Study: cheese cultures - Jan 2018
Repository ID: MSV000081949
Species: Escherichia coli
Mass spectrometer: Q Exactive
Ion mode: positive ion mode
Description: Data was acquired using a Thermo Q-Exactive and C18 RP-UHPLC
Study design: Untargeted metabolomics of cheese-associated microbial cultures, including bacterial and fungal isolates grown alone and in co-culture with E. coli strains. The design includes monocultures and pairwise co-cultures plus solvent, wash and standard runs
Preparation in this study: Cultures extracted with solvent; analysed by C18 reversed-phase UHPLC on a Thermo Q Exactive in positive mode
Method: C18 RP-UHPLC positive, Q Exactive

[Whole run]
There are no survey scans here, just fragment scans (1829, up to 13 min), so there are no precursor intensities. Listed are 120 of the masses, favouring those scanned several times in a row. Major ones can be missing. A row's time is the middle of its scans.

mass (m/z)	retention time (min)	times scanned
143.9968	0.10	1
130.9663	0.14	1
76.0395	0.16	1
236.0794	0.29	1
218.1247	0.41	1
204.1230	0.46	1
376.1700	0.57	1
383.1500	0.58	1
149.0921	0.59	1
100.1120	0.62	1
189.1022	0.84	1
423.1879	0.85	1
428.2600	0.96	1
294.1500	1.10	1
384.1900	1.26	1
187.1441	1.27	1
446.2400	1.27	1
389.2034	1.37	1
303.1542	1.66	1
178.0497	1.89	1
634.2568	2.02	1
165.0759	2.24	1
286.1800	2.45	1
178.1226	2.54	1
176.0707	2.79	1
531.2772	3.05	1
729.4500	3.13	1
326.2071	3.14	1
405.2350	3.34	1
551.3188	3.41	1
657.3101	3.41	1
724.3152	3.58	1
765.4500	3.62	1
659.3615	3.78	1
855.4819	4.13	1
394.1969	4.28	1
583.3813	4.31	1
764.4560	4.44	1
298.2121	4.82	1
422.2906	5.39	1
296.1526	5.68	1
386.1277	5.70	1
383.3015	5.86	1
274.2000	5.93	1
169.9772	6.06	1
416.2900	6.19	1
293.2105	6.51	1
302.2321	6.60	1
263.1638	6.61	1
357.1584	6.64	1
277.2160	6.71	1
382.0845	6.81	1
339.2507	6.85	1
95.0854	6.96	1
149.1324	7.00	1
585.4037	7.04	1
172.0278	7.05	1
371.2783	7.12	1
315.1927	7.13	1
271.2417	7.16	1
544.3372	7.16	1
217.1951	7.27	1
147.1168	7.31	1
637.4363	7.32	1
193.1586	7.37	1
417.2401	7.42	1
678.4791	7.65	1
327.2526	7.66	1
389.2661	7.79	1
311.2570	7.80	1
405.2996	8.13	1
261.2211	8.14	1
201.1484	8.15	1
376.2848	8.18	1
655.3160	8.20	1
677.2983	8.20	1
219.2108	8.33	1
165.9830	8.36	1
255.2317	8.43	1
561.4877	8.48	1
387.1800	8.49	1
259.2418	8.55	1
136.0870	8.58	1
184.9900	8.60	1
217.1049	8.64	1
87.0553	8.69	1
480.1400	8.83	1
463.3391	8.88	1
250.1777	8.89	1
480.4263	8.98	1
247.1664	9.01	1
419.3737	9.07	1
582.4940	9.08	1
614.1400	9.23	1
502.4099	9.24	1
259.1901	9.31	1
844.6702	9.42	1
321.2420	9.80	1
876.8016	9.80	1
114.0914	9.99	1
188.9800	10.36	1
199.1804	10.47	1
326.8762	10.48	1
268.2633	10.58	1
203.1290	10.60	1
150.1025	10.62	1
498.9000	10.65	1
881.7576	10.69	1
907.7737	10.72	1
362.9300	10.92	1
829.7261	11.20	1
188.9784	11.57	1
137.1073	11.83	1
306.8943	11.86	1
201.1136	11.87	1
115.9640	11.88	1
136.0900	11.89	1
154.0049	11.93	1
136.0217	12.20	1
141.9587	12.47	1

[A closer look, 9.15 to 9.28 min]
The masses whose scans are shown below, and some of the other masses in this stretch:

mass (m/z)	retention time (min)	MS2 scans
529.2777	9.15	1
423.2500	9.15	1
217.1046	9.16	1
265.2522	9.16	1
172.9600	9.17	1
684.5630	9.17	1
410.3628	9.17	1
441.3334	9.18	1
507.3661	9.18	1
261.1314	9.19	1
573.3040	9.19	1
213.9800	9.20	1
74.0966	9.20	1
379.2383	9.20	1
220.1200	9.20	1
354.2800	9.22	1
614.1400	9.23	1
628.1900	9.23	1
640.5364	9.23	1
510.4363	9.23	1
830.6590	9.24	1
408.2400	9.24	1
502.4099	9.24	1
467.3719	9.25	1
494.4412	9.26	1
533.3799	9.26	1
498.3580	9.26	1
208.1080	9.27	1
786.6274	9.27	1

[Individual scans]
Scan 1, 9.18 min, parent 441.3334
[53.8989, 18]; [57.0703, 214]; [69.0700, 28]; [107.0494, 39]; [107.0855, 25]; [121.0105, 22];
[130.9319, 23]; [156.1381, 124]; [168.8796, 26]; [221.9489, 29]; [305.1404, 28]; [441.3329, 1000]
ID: Small ions: 156.1381 C9H18NO+, 107.0855 C8H11+, 107.0494 C7H7O+, 69.0700 C5H9+, 57.0703 C4H9+. Ranked ion formulas (unconfirmed): C24H45N2O5+, score 0.11. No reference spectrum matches.

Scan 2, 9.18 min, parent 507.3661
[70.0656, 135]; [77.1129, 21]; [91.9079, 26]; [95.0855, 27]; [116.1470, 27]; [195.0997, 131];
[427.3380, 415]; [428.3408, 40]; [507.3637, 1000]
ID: Small ions: 95.0855 C7H11+, 70.0656 C4H8N+. Often a marker: 70.0656 (proline immonium); isomers are possible. No formula scored well. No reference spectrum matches.

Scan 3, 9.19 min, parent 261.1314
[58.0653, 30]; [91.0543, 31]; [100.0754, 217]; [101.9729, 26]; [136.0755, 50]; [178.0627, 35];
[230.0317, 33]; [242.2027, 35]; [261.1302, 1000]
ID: Ion formula probably C10H22NaO6+. This ion alone may not settle the call.

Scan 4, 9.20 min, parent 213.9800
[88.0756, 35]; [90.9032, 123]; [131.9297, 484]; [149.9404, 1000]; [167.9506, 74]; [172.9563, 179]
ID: Reads as inorganic or metal-containing ion.

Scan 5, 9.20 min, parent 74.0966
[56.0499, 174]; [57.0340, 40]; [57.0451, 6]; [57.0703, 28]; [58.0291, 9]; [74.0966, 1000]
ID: Ion formula probably C4H12N+.

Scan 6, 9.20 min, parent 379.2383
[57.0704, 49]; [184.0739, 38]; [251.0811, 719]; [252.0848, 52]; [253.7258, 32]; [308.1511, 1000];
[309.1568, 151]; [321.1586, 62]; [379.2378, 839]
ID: Ion C24H31N2O2+, likely [M+H]+ of C24H30N2O2; structure open. Class: Anthracenes.
Structure candidates for C24H30N2O2 [M+H]+, most likely first: 1,4-bis(pentylamino)anthracene-9,10-dione, CCCCCNc1ccc(NCCCCC)c2c1C(=O)c1ccccc1C2=O (0.48); 1,4-bis(3-methylbutylamino)anthracene-9,10-dione, CC(C)CCNc1ccc(NCCC(C)C)c2c1C(=O)c1ccccc1C2=O (0.05); 1,4-bis(2-methylbutylamino)anthracene-9,10-dione, CCC(C)CNc1ccc(NCC(C)CC)c2c1C(=O)c1ccccc1C2=O (0.04); 1,5-bis(pentylamino)anthracene-9,10-dione, CCCCCNc1cccc2c1C(=O)c1cccc(NCCCCC)c1C2=O (0.03); not listed (0.40)
Assigned peaks: 57.0704 = C4H9+; 251.0811 = C15H11N2O2+; 308.1511 = C19H20N2O2+•; 321.1586 = C20H21N2O2+ (C4H10 lost); 379.2378 = C24H31N2O2+ precursor

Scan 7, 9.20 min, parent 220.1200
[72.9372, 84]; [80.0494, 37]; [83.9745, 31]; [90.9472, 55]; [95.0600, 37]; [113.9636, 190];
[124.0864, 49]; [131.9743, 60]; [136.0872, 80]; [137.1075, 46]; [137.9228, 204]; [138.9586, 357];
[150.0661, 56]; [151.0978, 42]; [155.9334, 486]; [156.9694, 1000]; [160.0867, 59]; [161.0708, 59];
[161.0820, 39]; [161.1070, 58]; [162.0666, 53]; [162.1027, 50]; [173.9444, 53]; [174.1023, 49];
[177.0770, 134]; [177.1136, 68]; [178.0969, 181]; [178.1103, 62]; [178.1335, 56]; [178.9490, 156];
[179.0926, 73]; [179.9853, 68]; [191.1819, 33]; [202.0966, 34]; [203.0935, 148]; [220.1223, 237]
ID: Mass differences fit NH3 to 203.0935. Small ions: 161.1070 C10H13N2+, 160.0867 C9H10N3+, 136.0872 C7H10N3+. No formula scored well. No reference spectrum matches.

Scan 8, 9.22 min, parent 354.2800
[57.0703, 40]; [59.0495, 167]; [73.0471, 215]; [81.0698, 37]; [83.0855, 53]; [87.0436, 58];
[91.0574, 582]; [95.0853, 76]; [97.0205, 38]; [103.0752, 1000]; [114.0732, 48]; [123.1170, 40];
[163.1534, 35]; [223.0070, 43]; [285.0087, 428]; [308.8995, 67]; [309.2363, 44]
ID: Small ions: 103.0752 C5H11O2+, 95.0853 C7H11+, 87.0436 C4H7O2+, 83.0855 C6H11+, 59.0495 C3H7O+. No formula scored well. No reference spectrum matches.

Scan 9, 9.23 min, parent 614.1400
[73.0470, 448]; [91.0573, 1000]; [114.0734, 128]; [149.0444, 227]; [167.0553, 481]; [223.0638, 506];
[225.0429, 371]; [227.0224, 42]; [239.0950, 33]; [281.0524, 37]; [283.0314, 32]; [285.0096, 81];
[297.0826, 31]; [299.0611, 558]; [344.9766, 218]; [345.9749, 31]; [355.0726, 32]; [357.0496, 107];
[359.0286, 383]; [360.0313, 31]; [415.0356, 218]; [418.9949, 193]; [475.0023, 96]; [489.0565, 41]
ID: Reads as siloxane background ion.

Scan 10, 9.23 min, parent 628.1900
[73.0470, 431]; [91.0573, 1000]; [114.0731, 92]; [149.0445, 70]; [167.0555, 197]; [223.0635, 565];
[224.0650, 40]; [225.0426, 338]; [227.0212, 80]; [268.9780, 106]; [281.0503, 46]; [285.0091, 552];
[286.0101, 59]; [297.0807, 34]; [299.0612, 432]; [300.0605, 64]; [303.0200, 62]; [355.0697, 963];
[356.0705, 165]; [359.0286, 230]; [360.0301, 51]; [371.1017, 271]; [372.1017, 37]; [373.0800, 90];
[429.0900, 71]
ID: Reads as siloxane background ion.

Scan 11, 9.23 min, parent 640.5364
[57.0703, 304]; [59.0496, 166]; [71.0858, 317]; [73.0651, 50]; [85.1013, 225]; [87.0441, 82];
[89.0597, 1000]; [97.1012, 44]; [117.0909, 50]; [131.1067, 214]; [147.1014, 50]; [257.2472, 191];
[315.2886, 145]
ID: Ion C34H74NO9+, likely [M+NH4]+ of C34H70O9; structure open. Class: Organooxygen compounds.
Structure candidates for C34H70O9 [M+NH4]+, most likely first: CCCCCCCCCCCCOCC(C)OCC(C)OCC(C)OCC(C)OCC(C)OCC(C)OCCOCCO (0.24); CCCCCCCCCCCCCOCC(C)OCC(C)OCC(C)OCC(C)OCC(C)OCCOCCOCCO (0.04); not listed (0.72)
Assigned peaks: 57.0703 = C4H9+; 59.0496 = C3H7O+; 71.0858 = C5H11+; 73.0651 = C4H9O+; 85.1013 = C6H13+; 87.0441 = C4H7O2+; 97.1012 = C7H13+; 117.0909 = C6H13O2+; 131.1067 = C7H15O2+; 147.1014 = C7H15O3+; 257.2472 = C16H33O2+; 315.2886 = C19H39O3+

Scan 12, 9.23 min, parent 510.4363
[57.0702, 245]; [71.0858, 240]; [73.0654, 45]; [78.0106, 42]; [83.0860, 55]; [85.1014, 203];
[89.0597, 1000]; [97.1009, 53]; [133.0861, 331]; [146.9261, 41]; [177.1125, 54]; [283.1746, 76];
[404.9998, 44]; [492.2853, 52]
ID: [M+NH4]+ of C27H56O7; a weak lead is CCCCCCCCCCCCCCCOCCOCCOCCOCCOCCOCCO or something close to it. Class: Organooxygen compounds.
Structure candidates for C27H56O7 [M+NH4]+, most likely first: CCCCCCCCCCCCCCCOCCOCCOCCOCCOCCOCCO (0.38); not listed (0.62)
Assigned peaks: 57.0702 = C4H9+; 71.0858 = C5H11+; 73.0654 = C4H9O+; 83.0860 = C6H11+; 85.1014 = C6H13+; 97.1009 = C7H13+; 283.1746 = C12H27O7+

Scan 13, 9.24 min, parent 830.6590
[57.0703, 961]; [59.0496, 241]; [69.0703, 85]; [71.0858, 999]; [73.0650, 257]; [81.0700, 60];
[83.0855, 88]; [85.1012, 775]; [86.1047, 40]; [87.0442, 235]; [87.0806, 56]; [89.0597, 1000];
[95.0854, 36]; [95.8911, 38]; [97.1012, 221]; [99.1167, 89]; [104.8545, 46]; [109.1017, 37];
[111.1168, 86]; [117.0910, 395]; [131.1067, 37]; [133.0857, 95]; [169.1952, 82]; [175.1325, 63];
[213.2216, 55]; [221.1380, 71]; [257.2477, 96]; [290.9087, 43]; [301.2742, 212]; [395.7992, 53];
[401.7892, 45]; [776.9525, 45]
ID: Ion formula probably C43H92NO13+.
Assigned peaks: 57.0703 = C4H9+; 59.0496 = C3H7O+; 69.0703 = C5H9+; 71.0858 = C5H11+; 73.0650 = C4H9O+; 81.0700 = C6H9+; 83.0855 = C6H11+; 85.1012 = C6H13+; 87.0442 = C4H7O2+; 87.0806 = C5H11O+; 89.0597 = C4H9O2+; 97.1012 = C7H13+; 99.1167 = C7H15+; 111.1168 = C8H15+; 117.0910 = C6H13O2+; 133.0857 = C6H13O3+; 169.1952 = C12H25+; 175.1325 = C9H19O3+; 213.2216 = C14H29O+; 221.1380 = C10H21O5+; 257.2477 = C16H33O2+; 301.2742 = C18H37O3+

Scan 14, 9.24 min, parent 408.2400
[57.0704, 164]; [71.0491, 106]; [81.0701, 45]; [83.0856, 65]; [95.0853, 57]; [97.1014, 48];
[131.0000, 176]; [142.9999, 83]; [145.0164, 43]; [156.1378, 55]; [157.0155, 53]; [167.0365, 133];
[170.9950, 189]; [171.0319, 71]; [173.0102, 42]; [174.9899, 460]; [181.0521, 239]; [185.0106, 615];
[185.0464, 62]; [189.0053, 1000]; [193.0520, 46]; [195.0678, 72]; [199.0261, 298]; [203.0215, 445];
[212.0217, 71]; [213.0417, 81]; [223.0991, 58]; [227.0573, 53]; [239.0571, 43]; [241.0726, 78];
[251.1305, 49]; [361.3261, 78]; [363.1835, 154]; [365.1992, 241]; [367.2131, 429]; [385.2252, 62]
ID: Mass differences fit C2H7N to 363.1835. Small ions: 95.0853 C7H11+, 83.0856 C6H11+, 71.0491 C4H7O+, 57.0704 C4H9+. No formula scored well. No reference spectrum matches.

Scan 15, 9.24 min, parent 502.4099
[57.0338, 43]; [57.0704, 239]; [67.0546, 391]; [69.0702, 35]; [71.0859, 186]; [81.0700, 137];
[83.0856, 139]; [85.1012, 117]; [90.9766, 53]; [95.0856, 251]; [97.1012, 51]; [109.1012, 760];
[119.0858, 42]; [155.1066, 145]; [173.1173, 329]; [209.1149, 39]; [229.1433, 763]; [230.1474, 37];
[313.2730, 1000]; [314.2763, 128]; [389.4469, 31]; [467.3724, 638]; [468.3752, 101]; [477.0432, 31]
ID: Ion formula probably C28H56NO6+.
Assigned peaks: 57.0338 = C3H5O+; 57.0704 = C4H9+; 67.0546 = C5H7+; 71.0859 = C5H11+; 81.0700 = C6H9+; 83.0856 = C6H11+; 85.1012 = C6H13+; 95.0856 = C7H11+; 97.1012 = C7H13+; 109.1012 = C8H13+; 119.0858 = C9H11+; 155.1066 = C9H15O2+; 173.1173 = C9H17O3+; 229.1433 = C12H21O4+; 313.2730 = C19H37O3+; 467.3724 = C28H51O5+ (H2O + NH3 lost)

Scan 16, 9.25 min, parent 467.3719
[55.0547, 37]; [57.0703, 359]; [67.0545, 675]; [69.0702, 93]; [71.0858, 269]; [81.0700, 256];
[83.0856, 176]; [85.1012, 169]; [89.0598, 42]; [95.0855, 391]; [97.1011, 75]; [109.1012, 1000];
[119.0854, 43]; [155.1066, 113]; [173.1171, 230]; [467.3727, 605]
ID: Ion formula probably C28H51O5+.
Assigned peaks: 57.0703 = C4H9+; 67.0545 = C5H7+; 69.0702 = C5H9+; 71.0858 = C5H11+; 81.0700 = C6H9+; 83.0856 = C6H11+; 85.1012 = C6H13+; 95.0855 = C7H11+; 97.1011 = C7H13+; 109.1012 = C8H13+; 119.0854 = C9H11+; 155.1066 = C9H15O2+; 173.1171 = C9H17O3+; 467.3727 = C28H51O5+ precursor

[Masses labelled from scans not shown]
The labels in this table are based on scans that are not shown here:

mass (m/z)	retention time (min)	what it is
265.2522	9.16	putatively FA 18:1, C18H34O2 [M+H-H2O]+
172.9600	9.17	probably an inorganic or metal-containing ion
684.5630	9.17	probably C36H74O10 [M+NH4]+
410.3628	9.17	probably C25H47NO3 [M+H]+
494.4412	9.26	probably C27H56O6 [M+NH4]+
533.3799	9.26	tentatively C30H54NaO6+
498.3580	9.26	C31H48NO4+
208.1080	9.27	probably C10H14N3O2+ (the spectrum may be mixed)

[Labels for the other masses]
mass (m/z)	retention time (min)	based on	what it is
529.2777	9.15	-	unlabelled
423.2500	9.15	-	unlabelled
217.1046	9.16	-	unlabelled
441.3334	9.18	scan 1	unlabelled
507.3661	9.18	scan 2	unlabelled
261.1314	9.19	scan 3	tentatively C10H22NaO6+
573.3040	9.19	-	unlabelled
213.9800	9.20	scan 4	probably an inorganic or metal-containing ion
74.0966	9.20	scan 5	tentatively C4H12N+
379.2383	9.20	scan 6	probably C24H30N2O2 [M+H]+
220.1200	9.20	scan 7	unlabelled
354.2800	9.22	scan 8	unlabelled
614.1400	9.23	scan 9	probably a siloxane background ion
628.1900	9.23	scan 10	probably a siloxane background ion
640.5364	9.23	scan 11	probably C34H70O9 [M+NH4]+
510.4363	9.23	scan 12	tentatively CCCCCCCCCCCCCCCOCCOCCOCCOCCOCCOCCO or an isomer, C27H56O7 [M+NH4]+, usually a lab contaminant
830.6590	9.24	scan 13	tentatively C43H92NO13+
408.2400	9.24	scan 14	unlabelled
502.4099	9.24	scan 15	tentatively C28H56NO6+
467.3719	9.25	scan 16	tentatively C28H51O5+
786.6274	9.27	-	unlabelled